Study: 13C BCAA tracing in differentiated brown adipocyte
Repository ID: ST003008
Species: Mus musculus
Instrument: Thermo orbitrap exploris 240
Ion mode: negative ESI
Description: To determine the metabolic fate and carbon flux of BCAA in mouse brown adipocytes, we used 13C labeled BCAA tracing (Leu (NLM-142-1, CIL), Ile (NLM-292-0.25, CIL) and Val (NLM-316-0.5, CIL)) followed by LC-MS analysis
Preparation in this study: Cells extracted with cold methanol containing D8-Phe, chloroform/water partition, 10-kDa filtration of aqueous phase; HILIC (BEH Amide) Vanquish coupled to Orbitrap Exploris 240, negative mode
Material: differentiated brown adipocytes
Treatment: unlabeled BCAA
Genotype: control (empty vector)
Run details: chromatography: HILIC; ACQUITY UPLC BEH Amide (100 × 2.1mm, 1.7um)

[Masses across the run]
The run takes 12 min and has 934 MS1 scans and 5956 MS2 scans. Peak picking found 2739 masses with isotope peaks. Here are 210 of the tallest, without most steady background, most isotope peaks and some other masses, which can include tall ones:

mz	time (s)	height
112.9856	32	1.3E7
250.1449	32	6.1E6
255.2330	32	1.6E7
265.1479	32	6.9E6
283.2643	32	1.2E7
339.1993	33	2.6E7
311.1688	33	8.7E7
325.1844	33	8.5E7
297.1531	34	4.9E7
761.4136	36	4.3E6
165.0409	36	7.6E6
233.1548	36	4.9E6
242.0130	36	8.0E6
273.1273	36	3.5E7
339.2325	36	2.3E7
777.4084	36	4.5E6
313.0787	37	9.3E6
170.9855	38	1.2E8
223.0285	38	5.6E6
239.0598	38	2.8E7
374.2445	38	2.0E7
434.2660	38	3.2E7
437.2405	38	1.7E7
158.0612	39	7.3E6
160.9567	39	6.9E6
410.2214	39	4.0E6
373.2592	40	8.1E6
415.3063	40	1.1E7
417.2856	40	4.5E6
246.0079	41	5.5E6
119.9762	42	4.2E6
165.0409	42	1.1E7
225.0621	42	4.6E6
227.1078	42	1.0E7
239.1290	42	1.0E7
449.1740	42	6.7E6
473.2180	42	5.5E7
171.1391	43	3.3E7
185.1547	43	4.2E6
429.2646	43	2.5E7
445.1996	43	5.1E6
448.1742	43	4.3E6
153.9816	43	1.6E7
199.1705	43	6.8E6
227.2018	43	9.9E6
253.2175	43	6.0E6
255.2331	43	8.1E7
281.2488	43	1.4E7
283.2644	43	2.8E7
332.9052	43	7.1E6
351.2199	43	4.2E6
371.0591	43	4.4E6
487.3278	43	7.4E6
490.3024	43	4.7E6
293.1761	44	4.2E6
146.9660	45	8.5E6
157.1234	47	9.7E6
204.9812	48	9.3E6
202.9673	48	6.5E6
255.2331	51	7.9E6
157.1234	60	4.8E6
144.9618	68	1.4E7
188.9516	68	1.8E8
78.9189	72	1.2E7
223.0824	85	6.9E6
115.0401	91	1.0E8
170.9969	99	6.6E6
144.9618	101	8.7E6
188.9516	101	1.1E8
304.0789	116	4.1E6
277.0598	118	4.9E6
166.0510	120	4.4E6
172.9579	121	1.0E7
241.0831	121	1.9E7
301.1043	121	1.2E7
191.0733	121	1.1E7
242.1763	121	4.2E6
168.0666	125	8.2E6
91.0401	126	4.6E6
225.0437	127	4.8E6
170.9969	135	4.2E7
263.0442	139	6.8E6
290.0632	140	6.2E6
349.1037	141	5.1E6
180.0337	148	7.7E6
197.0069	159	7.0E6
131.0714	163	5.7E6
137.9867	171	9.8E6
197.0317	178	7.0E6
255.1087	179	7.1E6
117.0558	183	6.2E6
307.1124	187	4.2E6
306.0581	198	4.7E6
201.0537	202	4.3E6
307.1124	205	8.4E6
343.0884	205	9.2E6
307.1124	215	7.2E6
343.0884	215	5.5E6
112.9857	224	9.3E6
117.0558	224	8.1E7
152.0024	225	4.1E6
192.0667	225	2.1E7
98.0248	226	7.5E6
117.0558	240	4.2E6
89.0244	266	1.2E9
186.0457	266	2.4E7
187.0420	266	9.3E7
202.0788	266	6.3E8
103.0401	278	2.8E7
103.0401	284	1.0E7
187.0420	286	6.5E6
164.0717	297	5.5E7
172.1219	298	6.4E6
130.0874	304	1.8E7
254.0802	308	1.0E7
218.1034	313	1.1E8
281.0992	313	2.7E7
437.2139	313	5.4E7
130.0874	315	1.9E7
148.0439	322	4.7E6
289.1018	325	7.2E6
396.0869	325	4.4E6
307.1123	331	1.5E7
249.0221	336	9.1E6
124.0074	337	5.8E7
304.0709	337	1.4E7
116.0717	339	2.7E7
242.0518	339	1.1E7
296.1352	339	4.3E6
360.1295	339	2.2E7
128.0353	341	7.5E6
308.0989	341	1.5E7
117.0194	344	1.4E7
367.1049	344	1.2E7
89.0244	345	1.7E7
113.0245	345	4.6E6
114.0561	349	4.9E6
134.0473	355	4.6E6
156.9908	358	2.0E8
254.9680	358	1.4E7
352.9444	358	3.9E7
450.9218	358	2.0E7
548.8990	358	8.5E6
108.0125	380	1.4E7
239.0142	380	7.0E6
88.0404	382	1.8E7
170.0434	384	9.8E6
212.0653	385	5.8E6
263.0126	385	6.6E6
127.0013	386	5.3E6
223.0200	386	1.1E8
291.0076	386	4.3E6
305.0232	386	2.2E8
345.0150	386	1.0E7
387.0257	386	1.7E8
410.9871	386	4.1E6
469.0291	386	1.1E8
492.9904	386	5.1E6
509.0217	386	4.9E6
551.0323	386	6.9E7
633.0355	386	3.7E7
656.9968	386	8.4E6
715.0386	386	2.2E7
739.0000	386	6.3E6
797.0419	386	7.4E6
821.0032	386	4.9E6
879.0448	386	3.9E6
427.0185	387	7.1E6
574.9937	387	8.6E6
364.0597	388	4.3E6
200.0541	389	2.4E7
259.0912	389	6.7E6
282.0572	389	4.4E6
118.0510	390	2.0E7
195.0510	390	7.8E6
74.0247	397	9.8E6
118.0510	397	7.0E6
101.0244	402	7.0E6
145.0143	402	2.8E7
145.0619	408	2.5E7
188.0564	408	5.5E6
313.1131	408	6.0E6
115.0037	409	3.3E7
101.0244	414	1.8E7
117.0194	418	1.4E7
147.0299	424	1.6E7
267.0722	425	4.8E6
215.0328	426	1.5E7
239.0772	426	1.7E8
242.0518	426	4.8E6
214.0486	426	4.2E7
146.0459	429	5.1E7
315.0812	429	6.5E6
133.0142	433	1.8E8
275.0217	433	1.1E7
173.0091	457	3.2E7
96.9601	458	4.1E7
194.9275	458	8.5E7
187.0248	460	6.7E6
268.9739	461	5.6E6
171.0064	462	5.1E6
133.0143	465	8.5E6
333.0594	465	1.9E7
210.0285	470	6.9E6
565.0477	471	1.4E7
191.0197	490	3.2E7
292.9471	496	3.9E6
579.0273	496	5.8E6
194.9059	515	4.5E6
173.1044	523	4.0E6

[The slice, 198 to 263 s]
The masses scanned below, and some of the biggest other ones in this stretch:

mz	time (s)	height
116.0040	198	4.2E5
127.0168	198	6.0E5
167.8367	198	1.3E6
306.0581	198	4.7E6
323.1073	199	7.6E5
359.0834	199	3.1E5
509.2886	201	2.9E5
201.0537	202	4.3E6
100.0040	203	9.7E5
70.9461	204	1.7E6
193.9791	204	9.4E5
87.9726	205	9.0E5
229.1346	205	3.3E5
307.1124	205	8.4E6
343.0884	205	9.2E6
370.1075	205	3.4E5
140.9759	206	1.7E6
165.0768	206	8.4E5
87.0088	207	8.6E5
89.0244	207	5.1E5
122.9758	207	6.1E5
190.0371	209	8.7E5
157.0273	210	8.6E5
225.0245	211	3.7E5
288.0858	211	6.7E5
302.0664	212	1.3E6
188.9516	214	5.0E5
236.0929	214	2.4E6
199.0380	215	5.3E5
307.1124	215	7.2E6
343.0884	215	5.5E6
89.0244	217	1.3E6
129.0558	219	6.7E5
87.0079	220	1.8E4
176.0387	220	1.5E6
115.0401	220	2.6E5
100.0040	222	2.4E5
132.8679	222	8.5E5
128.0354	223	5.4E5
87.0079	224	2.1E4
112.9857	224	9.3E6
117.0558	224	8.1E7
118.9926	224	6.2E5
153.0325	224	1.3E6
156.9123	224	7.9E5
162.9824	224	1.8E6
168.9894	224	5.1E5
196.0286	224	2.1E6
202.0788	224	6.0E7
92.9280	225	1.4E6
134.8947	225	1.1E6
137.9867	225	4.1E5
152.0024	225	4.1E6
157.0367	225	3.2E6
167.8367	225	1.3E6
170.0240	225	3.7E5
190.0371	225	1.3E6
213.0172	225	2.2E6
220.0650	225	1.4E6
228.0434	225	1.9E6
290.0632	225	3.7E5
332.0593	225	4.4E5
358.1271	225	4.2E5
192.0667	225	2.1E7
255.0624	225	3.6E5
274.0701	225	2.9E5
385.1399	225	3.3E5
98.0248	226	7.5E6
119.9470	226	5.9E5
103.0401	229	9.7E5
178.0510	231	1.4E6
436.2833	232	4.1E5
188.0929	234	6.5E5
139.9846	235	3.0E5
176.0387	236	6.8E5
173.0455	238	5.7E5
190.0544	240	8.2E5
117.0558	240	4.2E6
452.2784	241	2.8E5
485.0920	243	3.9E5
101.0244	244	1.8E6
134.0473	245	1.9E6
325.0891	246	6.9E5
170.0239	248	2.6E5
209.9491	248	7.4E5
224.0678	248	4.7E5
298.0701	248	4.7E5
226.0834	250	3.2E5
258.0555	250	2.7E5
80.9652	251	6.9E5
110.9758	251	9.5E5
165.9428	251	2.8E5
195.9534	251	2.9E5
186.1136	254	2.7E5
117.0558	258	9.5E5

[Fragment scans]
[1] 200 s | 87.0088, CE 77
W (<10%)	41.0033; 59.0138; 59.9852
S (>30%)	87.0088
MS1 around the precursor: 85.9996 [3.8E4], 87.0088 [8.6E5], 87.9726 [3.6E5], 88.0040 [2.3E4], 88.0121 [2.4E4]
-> Fragments: 59.0138 C2H3O2-, 41.0033 C2HO-. The ion is C3H3O3-. Confidence 1.00.

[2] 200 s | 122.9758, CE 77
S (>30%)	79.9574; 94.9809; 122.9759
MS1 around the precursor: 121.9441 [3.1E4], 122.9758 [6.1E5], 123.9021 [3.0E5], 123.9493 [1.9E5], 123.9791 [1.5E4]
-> Likely formula C2H4O4S ([M-H]-, ion C2H3O4S-). Confidence 1.00. Likely class: Organic sulfonic acids and derivatives.
Ranked candidates for C2H4O4S [M-H]-: Sulfoacetaldehyde, O=CCS(=O)(=O)O (0.48); oxirane-2-sulfonic acid, O=S(=O)(O)C1CO1 (0.04); other (0.48)

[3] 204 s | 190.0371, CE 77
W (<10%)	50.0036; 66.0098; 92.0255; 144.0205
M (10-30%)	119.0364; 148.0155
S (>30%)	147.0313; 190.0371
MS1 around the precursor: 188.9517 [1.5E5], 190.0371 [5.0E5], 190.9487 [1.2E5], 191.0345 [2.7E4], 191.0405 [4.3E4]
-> Fragments: 119.0364 C5H3N4-, 92.0255 C4H2N3-, 50.0036 C3N-. Likely formula C7H5N5O2 ([M-H]-, ion C7H4N5O2-). Confidence 0.98. Likely class: Pteridines and derivatives.
Ranked candidates for C7H5N5O2 [M-H]-: 2-amino-4-oxo-1H-pteridine-6-carbaldehyde, Nc1nc(=O)c2nc(C=O)cnc2[nH]1 (0.35); 7-amino-8H-pyrazino[2,3-e][1,3]diazepine-5,9-dione, Nc1nc(=O)c2nccnc2c(=O)[nH]1 (0.09); ADG, NC(=O)C1=C2C(=O)N=C(N)N=C2N=C1 (0.04); 2-amino-7-methylpteridine-4,6-dione, CC1=NC2=NC(N)=NC(=O)C2=NC1=O (0.04); other (0.48)

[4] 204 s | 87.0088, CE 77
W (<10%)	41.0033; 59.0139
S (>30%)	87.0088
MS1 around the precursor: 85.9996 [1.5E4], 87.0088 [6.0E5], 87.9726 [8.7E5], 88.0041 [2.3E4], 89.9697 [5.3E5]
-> Peaks explained: 59.0139 C2H3O2-, 41.0033 C2HO-. The ion is C3H3O3-. Confidence 1.00.

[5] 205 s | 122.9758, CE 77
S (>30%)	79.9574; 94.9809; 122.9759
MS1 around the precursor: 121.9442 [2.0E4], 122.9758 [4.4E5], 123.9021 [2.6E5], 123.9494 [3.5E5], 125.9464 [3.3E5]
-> Likely formula C2H4O4S ([M-H]-, ion C2H3O4S-). Confidence 1.00. Likely class: Organic sulfonic acids and derivatives.
Ranked candidates for C2H4O4S [M-H]-: Sulfoacetaldehyde, O=CCS(=O)(=O)O (0.48); oxirane-2-sulfonic acid, O=S(=O)(O)C1CO1 (0.04); other (0.48)

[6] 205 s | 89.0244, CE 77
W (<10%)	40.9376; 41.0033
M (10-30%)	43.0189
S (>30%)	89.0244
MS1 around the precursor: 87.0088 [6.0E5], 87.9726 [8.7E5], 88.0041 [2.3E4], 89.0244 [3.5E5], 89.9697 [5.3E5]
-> Fragment formulas: 43.0189 C2H3O-, 41.0033 C2HO-. The ion is C3H5O3-. May be an in-source fragment. Confidence 0.99.

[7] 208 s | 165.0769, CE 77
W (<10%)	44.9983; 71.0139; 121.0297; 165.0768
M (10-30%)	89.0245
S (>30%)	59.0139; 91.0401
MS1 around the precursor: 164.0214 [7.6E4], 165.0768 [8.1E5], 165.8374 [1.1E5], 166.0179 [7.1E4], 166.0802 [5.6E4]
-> Assigned ions: 91.0401 C3H7O3-, 89.0245 C3H5O3-, 59.0139 C2H3O2-. The ion is C6H13O5-. Confidence 1.00.

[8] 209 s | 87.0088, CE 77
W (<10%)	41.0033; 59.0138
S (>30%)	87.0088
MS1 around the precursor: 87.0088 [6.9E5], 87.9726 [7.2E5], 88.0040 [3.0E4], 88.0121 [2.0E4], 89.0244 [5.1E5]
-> Fragment formulas: 59.0138 C2H3O2-, 41.0033 C2HO-. The ion is C3H3O3-. Confidence 1.00.

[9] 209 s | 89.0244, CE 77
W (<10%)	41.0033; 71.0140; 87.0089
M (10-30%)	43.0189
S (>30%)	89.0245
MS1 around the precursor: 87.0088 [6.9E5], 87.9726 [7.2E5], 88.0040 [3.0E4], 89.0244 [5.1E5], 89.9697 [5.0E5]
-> Assigned ions: 43.0189 C2H3O-, 41.0033 C2HO-. The ion is C3H5O3-. May be an in-source fragment. Confidence 1.00.

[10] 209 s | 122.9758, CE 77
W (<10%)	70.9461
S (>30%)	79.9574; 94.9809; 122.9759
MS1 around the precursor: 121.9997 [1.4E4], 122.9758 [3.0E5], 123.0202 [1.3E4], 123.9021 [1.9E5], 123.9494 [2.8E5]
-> Likely formula C2H4O4S ([M-H]-, ion C2H3O4S-). Confidence 1.00. Likely class: Organic sulfonic acids and derivatives.
Ranked candidates for C2H4O4S [M-H]-: Sulfoacetaldehyde, O=CCS(=O)(=O)O (0.48); oxirane-2-sulfonic acid, O=S(=O)(O)C1CO1 (0.04); other (0.48)

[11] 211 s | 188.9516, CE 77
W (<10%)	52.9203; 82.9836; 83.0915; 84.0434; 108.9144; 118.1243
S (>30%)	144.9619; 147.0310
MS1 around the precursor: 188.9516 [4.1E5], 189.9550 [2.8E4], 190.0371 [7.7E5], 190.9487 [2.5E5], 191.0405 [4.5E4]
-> Likely formula C7H4Cl2O2 ([M-H]-, ion C7H3Cl2O2-). Confidence 0.98.
Ranked candidates for C7H4Cl2O2 [M-H]-: 2,4-Dichlorobenzoic acid, O=C(O)c1ccc(Cl)cc1Cl (0.49); 3,4-dichlorobenzoic acid, O=C(O)c1ccc(Cl)c(Cl)c1 (0.11); 2,5-dichlorobenzoic acid, O=C(O)c1cc(Cl)ccc1Cl (0.09); other (0.31)

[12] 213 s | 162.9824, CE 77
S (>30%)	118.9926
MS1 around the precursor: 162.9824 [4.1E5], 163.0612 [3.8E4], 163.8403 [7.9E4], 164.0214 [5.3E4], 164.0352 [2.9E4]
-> PFPrA, O=C(O)C(F)(F)C(F)(F)F; C3HF5O2, [M-H]-. No standard was run. Confidence 0.93. Likely class: Alkyl halides.
Ranked candidates for C3HF5O2 [M-H]-: PFPrA, O=C(O)C(F)(F)C(F)(F)F (0.93); other (0.07)

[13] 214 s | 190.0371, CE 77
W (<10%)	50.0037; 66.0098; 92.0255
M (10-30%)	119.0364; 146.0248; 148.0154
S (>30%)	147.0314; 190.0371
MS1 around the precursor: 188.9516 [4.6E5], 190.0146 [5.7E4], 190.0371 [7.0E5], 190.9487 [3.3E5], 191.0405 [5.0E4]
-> Fragments: 119.0364 C5H3N4-, 92.0255 C4H2N3-, 50.0037 C3N-. Likely formula C7H5N5O2 ([M-H]-, ion C7H4N5O2-). Confidence 0.97. Likely class: Pteridines and derivatives.
Ranked candidates for C7H5N5O2 [M-H]-: 2-amino-4-oxo-1H-pteridine-6-carbaldehyde, Nc1nc(=O)c2nc(C=O)cnc2[nH]1 (0.35); 7-amino-8H-pyrazino[2,3-e][1,3]diazepine-5,9-dione, Nc1nc(=O)c2nccnc2c(=O)[nH]1 (0.09); ADG, NC(=O)C1=C2C(=O)N=C(N)N=C2N=C1 (0.04); 2-amino-7-methylpteridine-4,6-dione, CC1=NC2=NC(N)=NC(=O)C2=NC1=O (0.04); other (0.48)

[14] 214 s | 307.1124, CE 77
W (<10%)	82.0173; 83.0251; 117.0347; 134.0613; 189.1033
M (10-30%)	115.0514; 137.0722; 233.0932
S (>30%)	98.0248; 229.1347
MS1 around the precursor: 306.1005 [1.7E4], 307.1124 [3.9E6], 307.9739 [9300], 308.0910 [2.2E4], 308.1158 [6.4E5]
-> Fragment formulas: 233.0932 C12H13N2O3-, 229.1347 C14H17N2O-, 98.0248 C4H4NO2-. The ion is C15H19N2O3S-. Confidence 0.93. Likely class: Carboxylic acids and derivatives.

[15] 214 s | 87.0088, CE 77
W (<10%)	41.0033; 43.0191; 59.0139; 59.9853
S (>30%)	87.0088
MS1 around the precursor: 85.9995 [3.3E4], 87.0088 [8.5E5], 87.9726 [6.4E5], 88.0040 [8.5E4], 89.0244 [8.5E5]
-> The ion is C3H3O3-. Confidence 1.00.

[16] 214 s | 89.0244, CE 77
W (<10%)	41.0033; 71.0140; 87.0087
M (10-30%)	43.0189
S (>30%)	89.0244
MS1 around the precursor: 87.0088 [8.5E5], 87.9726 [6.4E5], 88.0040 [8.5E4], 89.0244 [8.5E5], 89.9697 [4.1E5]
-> Peaks explained: 71.0140 C3H3O2-, 43.0189 C2H3O-, 41.0033 C2HO-. The ion is C3H5O3-. Confidence 1.00.

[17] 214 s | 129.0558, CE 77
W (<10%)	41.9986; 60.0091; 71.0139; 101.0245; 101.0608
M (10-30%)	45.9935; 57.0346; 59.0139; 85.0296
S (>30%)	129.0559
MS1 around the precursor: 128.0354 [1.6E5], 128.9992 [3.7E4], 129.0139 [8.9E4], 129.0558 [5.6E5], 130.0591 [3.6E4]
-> Assigned product ions: 85.0296 C4H5O2-, 57.0346 C3H5O-. The ion is C6H9O3-. Confidence 1.00.

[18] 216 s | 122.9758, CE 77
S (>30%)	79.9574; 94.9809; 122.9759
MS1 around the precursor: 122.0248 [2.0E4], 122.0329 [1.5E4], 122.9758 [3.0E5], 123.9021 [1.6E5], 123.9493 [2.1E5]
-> Likely formula C2H4O4S ([M-H]-, ion C2H3O4S-). Confidence 0.99. Likely class: Organic sulfonic acids and derivatives.
Ranked candidates for C2H4O4S [M-H]-: Sulfoacetaldehyde, O=CCS(=O)(=O)O (0.48); oxirane-2-sulfonic acid, O=S(=O)(O)C1CO1 (0.04); other (0.48)

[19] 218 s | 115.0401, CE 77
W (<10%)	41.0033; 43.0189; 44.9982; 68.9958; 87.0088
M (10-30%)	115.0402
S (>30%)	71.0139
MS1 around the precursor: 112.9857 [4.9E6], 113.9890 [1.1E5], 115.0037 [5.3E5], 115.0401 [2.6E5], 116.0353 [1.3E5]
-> Fragment formulas: 87.0088 C3H3O3-, 71.0139 C3H3O2-, 44.9982 CHO2-, 41.0033 C2HO-. Likely formula C5H8O3 ([M-H]-, ion C5H7O3-). Confidence 0.95.

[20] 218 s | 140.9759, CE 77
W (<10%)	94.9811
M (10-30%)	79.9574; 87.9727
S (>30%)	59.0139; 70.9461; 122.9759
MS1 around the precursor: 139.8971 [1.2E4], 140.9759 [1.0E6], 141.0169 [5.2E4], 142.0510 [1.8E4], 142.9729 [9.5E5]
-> Reads as inorganic or metal-containing ion. Confidence 0.80.

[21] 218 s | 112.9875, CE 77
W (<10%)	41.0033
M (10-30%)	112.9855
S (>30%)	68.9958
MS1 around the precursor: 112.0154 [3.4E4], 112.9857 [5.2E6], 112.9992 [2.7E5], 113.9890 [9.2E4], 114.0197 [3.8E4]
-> Likely formula C4H2O4 ([M-H]-, ion C4HO4-).

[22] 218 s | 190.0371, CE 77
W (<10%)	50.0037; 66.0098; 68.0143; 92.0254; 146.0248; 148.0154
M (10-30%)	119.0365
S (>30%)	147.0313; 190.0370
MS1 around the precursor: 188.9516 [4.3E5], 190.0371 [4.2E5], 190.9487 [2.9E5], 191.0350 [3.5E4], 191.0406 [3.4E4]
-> Fragment formulas: 119.0365 C5H3N4-, 92.0254 C4H2N3-, 50.0037 C3N-. Likely formula C7H5N5O2 ([M-H]-, ion C7H4N5O2-). Confidence 0.98. Likely class: Pteridines and derivatives.
Ranked candidates for C7H5N5O2 [M-H]-: 2-amino-4-oxo-1H-pteridine-6-carbaldehyde, Nc1nc(=O)c2nc(C=O)cnc2[nH]1 (0.35); 7-amino-8H-pyrazino[2,3-e][1,3]diazepine-5,9-dione, Nc1nc(=O)c2nccnc2c(=O)[nH]1 (0.09); ADG, NC(=O)C1=C2C(=O)N=C(N)N=C2N=C1 (0.04); 2-amino-7-methylpteridine-4,6-dione, CC1=NC2=NC(N)=NC(=O)C2=NC1=O (0.04); other (0.48)

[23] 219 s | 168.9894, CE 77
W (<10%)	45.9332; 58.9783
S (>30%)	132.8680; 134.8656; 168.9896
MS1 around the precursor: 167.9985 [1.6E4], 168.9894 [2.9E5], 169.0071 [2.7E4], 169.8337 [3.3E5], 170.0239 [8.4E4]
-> Reads as inorganic or metal-containing ion. Confidence 0.65.

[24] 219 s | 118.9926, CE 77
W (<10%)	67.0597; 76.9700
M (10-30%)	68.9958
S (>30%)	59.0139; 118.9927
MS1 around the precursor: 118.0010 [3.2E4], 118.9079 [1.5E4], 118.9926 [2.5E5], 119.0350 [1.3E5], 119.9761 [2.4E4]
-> Comes out with scan 12, whose fragments include this mass, so it may be a piece broken off in the ion source. From this scan alone: Best ion formula, uncertain: C2F5-.

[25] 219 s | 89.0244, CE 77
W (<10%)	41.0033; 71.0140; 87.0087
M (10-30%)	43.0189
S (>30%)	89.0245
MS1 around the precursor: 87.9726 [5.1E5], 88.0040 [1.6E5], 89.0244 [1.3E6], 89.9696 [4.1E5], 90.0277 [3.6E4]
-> Peaks explained: 71.0140 C3H3O2-, 43.0189 C2H3O-, 41.0033 C2HO-. The ion is C3H5O3-. Confidence 1.00.

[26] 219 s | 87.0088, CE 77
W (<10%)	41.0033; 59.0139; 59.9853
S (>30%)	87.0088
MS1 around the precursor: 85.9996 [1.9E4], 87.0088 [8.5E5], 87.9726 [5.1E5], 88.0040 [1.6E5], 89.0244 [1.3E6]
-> Fragments: 59.0139 C2H3O2-, 41.0033 C2HO-. The ion is C3H3O3-. Confidence 1.00.

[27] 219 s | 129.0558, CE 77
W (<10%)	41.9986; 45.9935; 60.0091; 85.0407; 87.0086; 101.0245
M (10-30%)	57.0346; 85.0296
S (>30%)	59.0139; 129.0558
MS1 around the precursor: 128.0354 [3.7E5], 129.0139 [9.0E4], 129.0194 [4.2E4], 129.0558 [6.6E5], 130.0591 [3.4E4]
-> Fragment formulas: 59.0139 C2H3O2-, 57.0346 C3H5O-. The ion is C6H9O3-. Confidence 1.00.

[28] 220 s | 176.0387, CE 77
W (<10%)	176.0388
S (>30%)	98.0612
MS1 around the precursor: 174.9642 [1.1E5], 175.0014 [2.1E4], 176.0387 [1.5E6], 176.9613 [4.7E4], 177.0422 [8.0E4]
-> Likely formula C6H11NO3S ([M-H]-, ion C6H10NO3S-). Confidence 0.88.

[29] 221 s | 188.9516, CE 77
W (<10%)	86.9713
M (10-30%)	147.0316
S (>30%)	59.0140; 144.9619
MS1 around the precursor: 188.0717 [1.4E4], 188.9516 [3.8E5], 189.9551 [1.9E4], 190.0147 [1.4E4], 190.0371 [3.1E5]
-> Likely formula C7H4Cl2O2 ([M-H]-, ion C7H3Cl2O2-). Confidence 0.99. Likely class: Benzene and substituted derivatives.
Ranked candidates for C7H4Cl2O2 [M-H]-: 2,4-Dichlorobenzoic acid, O=C(O)c1ccc(Cl)cc1Cl (0.48); 2,6-dichlorobenzoic acid, O=C(O)c1c(Cl)cccc1Cl (0.14); 2,5-dichlorobenzoic acid, O=C(O)c1cc(Cl)ccc1Cl (0.11); 2,3-dichlorobenzoic acid, O=C(O)c1cccc(Cl)c1Cl (0.05); 3,4-dichlorobenzoic acid, O=C(O)c1ccc(Cl)c(Cl)c1 (0.04); other (0.18)

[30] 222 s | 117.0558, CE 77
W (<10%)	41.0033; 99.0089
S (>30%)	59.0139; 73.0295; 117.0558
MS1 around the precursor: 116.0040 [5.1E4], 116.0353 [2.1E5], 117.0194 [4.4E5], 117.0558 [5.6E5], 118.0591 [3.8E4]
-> Fragment formulas: 73.0295 C3H5O2-, 59.0139 C2H3O2-, 41.0033 C2HO-. The ion is C5H9O3-. Confidence 1.00.

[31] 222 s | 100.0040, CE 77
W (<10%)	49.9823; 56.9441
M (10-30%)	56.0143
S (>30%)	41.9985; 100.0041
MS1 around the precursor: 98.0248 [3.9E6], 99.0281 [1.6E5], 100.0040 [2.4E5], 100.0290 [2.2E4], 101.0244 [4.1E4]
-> Likely formula C3H3NO3 ([M-H]-, ion C3H2NO3-). Confidence 0.71.
Ranked candidates for C3H3NO3 [M-H]-: 2-imino-3-oxopropanoic acid, N=C(C=O)C(=O)O (0.28); 3-oxoaziridine-2-carboxylic acid, O=C(O)C1NC1=O (0.05); 3-imino-2-oxopropanoic acid, N=CC(=O)C(=O)O (0.04); other (0.63)

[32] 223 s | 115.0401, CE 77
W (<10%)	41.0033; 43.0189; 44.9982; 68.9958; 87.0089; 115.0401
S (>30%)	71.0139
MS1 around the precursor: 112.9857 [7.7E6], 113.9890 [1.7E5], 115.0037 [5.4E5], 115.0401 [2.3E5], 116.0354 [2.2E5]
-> Fragment formulas: 87.0089 C3H3O3-, 71.0139 C3H3O2-, 44.9982 CHO2-, 43.0189 C2H3O-, 41.0033 C2HO-. Likely formula C5H8O3 ([M-H]-, ion C5H7O3-). Confidence 0.93.

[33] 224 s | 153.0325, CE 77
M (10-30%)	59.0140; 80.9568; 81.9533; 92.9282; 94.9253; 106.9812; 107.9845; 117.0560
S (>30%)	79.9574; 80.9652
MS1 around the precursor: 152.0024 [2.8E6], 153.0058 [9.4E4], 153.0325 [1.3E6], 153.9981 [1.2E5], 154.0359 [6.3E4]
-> Assigned ions: 117.0560 C5H9O3-, 59.0140 C2H3O2-. Best ion formula, uncertain: C5H10ClO3-. Some main peaks are unassigned, so the spectrum may be mixed.

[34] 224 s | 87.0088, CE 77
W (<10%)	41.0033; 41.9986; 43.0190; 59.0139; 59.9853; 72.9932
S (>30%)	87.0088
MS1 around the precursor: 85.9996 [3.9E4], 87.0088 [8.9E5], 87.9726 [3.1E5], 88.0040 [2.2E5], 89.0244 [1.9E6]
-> Fragment formulas: 72.9932 C2HO3-, 59.0139 C2H3O2-, 43.0190 C2H3O-, 41.0033 C2HO-. The ion is C3H3O3-. Confidence 1.00.

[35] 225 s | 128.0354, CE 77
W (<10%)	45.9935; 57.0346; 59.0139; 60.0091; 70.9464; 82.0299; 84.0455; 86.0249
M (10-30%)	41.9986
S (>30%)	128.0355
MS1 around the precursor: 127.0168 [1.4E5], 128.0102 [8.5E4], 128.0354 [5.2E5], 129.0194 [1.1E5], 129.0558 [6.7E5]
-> Assigned product ions: 86.0249 C3H4NO2-, 84.0455 C4H6NO-, 82.0299 C4H4NO-, 59.0139 C2H3O2-, 57.0346 C3H5O-, 41.9986 CNO-. The ion is C5H6NO3-. Confidence 0.99.

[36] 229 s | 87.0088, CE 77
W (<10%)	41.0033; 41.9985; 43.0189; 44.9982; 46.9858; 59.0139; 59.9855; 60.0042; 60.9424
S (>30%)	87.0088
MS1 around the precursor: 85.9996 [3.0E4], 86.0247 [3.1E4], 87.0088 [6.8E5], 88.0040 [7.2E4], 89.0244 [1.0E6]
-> Fragments: 59.0139 C2H3O2-, 44.9982 CHO2-, 43.0189 C2H3O-, 41.0033 C2HO-. The ion is C3H3O3-. Confidence 1.00.

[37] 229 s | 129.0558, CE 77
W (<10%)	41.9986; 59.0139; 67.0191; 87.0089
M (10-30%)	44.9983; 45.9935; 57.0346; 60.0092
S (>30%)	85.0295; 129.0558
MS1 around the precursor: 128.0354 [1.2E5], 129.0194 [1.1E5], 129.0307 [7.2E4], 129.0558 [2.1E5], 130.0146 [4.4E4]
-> Peaks explained: 87.0089 C3H3O3-, 85.0295 C4H5O2-, 67.0191 C4H3O-, 59.0139 C2H3O2-, 57.0346 C3H5O-, 44.9983 CHO2-. Best ion formula, uncertain: C6H9O3-. Confidence 0.89. The spectrum may be mixed.

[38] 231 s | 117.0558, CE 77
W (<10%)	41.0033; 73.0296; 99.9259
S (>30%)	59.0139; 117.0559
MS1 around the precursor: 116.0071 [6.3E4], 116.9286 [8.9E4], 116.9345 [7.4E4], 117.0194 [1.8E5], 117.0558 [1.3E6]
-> Fragments: 73.0296 C3H5O2-, 59.0139 C2H3O2-, 41.0033 C2HO-. The ion is C5H9O3-. Confidence 1.00.

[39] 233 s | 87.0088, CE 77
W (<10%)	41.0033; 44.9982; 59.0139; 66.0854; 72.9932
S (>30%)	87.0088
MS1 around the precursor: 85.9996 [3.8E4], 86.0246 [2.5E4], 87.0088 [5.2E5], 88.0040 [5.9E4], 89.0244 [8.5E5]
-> Assigned ions: 72.9932 C2HO3-, 59.0139 C2H3O2-, 44.9982 CHO2-, 41.0033 C2HO-. The ion is C3H3O3-. Confidence 1.00.

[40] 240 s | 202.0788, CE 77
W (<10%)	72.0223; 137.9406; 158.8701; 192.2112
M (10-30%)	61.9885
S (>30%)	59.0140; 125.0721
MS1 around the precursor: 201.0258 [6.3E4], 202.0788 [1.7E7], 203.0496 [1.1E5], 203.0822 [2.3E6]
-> Small ions: 125.0721 C6H9N2O-.

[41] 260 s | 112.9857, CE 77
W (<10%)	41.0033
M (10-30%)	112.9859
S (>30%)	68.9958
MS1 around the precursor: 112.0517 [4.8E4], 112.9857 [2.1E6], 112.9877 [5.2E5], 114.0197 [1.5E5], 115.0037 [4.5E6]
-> [M-H]- of C2HF3O2, probably Trifluoroacetic acid, O=C(O)C(F)(F)F. This scan alone may not settle the call. Confidence 0.78.
Ranked candidates for C2HF3O2 [M-H]-: Trifluoroacetic acid, O=C(O)C(F)(F)F (0.78); other (0.22)

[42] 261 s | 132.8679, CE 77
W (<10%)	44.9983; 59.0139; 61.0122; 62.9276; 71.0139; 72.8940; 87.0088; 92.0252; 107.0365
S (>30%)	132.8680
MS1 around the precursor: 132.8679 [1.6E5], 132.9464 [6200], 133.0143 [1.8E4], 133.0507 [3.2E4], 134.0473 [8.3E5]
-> Unknown.

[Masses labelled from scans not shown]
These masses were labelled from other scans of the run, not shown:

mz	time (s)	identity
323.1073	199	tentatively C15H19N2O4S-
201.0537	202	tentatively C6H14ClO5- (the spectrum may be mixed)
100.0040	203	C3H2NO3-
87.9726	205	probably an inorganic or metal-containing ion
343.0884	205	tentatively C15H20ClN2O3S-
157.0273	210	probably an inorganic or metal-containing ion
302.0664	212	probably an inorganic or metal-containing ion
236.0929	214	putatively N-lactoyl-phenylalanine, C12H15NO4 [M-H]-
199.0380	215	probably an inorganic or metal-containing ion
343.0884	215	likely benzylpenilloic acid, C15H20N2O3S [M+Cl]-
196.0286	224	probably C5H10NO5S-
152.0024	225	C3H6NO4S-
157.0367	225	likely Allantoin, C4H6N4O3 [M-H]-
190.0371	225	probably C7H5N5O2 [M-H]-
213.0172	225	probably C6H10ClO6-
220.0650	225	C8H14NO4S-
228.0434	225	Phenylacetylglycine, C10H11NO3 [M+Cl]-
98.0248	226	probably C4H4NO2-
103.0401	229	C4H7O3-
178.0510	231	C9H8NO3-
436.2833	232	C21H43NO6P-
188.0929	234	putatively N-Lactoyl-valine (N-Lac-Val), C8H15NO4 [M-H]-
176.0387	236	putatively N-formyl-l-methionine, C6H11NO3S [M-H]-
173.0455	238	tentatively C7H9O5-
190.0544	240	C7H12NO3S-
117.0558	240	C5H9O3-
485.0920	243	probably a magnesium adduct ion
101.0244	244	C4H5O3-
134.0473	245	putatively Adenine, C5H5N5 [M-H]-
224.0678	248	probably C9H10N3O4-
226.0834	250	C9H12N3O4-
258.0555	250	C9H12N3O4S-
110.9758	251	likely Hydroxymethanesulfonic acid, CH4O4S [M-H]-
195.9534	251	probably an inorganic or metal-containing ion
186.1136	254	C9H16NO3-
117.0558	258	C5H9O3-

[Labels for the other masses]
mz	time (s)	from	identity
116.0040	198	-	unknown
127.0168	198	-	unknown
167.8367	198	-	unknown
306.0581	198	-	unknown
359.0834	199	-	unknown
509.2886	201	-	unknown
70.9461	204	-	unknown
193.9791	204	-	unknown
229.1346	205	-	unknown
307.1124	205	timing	probably [M-H]- of the molecule that gives 343.0884 (tentatively C15H20N2O3S)
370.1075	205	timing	probably [M+NO3]- of the molecule that gives 343.0884 (tentatively C15H20N2O3S)
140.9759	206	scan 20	probably an inorganic or metal-containing ion
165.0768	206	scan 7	C6H13O5-
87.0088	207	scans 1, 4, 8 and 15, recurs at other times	C3H3O3- (perhaps background, or a peak's tail)
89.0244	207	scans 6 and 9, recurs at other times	C3H5O3- (perhaps background, or a peak's tail)
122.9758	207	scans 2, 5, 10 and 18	probably C2H4O4S [M-H]-
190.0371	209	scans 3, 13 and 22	probably C7H5N5O2 [M-H]-
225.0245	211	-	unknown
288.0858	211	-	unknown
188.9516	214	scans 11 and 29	probably C7H4Cl2O2 [M-H]-
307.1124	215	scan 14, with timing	probably [M-H]- of the molecule that gives 343.0884 (likely benzylpenilloic acid)
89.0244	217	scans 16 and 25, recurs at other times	C3H5O3- (perhaps background, or a peak's tail)
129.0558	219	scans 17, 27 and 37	C6H9O3-
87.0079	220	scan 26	C3H3O3-
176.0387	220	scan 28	probably C6H11NO3S [M-H]-
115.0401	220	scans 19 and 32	probably C5H8O3 [M-H]-
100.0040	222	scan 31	probably C3H3NO3 [M-H]-
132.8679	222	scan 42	unknown
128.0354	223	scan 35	C5H6NO3-
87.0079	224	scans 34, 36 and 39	C3H3O3-
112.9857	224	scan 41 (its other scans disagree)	likely Trifluoroacetic acid, C2HF3O2 [M-H]-, usually a lab contaminant
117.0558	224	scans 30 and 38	C5H9O3-
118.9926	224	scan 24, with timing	C2F5-, probably an in-source fragment of the molecule that gives 162.9824 (PFPrA)
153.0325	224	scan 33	tentatively C5H10ClO3- (the spectrum may be mixed)
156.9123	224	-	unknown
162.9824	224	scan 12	PFPrA, C3HF5O2 [M-H]-
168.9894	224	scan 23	probably an inorganic or metal-containing ion
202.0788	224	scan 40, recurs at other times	unknown (perhaps background, or a peak's tail)
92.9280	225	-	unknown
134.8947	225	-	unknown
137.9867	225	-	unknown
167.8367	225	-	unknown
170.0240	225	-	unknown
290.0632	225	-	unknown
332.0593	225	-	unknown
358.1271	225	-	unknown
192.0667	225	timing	probably [M-H]- of the molecule that gives 228.0434 (Phenylacetylglycine)
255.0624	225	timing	probably [M+NO3]- of the molecule that gives 228.0434 (Phenylacetylglycine)
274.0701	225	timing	probably [M-H+CH3COONa]- of the molecule that gives 228.0434 (Phenylacetylglycine)
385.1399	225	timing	probably [2M-H]- of the molecule that gives 228.0434 (Phenylacetylglycine)
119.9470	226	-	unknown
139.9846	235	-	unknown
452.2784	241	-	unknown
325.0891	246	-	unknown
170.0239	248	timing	probably [M+Cl]- of the molecule that gives 134.0473 (putatively Adenine)
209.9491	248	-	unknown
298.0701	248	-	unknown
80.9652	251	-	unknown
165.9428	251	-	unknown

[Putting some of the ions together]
- At 205 s, 3 masses probably come from one molecule, C15H20N2O3S: 343.0884 [M+Cl]-, 307.1124 [M-H]- and 370.1075 [M+NO3]-.
- At 215 s, 2 masses probably come from one molecule, likely benzylpenilloic acid (C15H20N2O3S): 343.0884 [M+Cl]- and 307.1124 [M-H]-.
- At 224 s, 2 masses probably come from one molecule, PFPrA (C3HF5O2): 162.9824 [M-H]- and 118.9926 fragment.
- At 225 s, 5 masses probably come from one molecule, Phenylacetylglycine (C10H11NO3): 228.0434 [M+Cl]-, 192.0667 [M-H]-, 255.0624 [M+NO3]-, 274.0701 [M-H+CH3COONa]- and 385.1399 [2M-H]-.
- At 245 s, 2 masses probably come from one molecule, putatively Adenine (C5H5N5): 134.0473 [M-H]- and 170.0239 [M+Cl]-.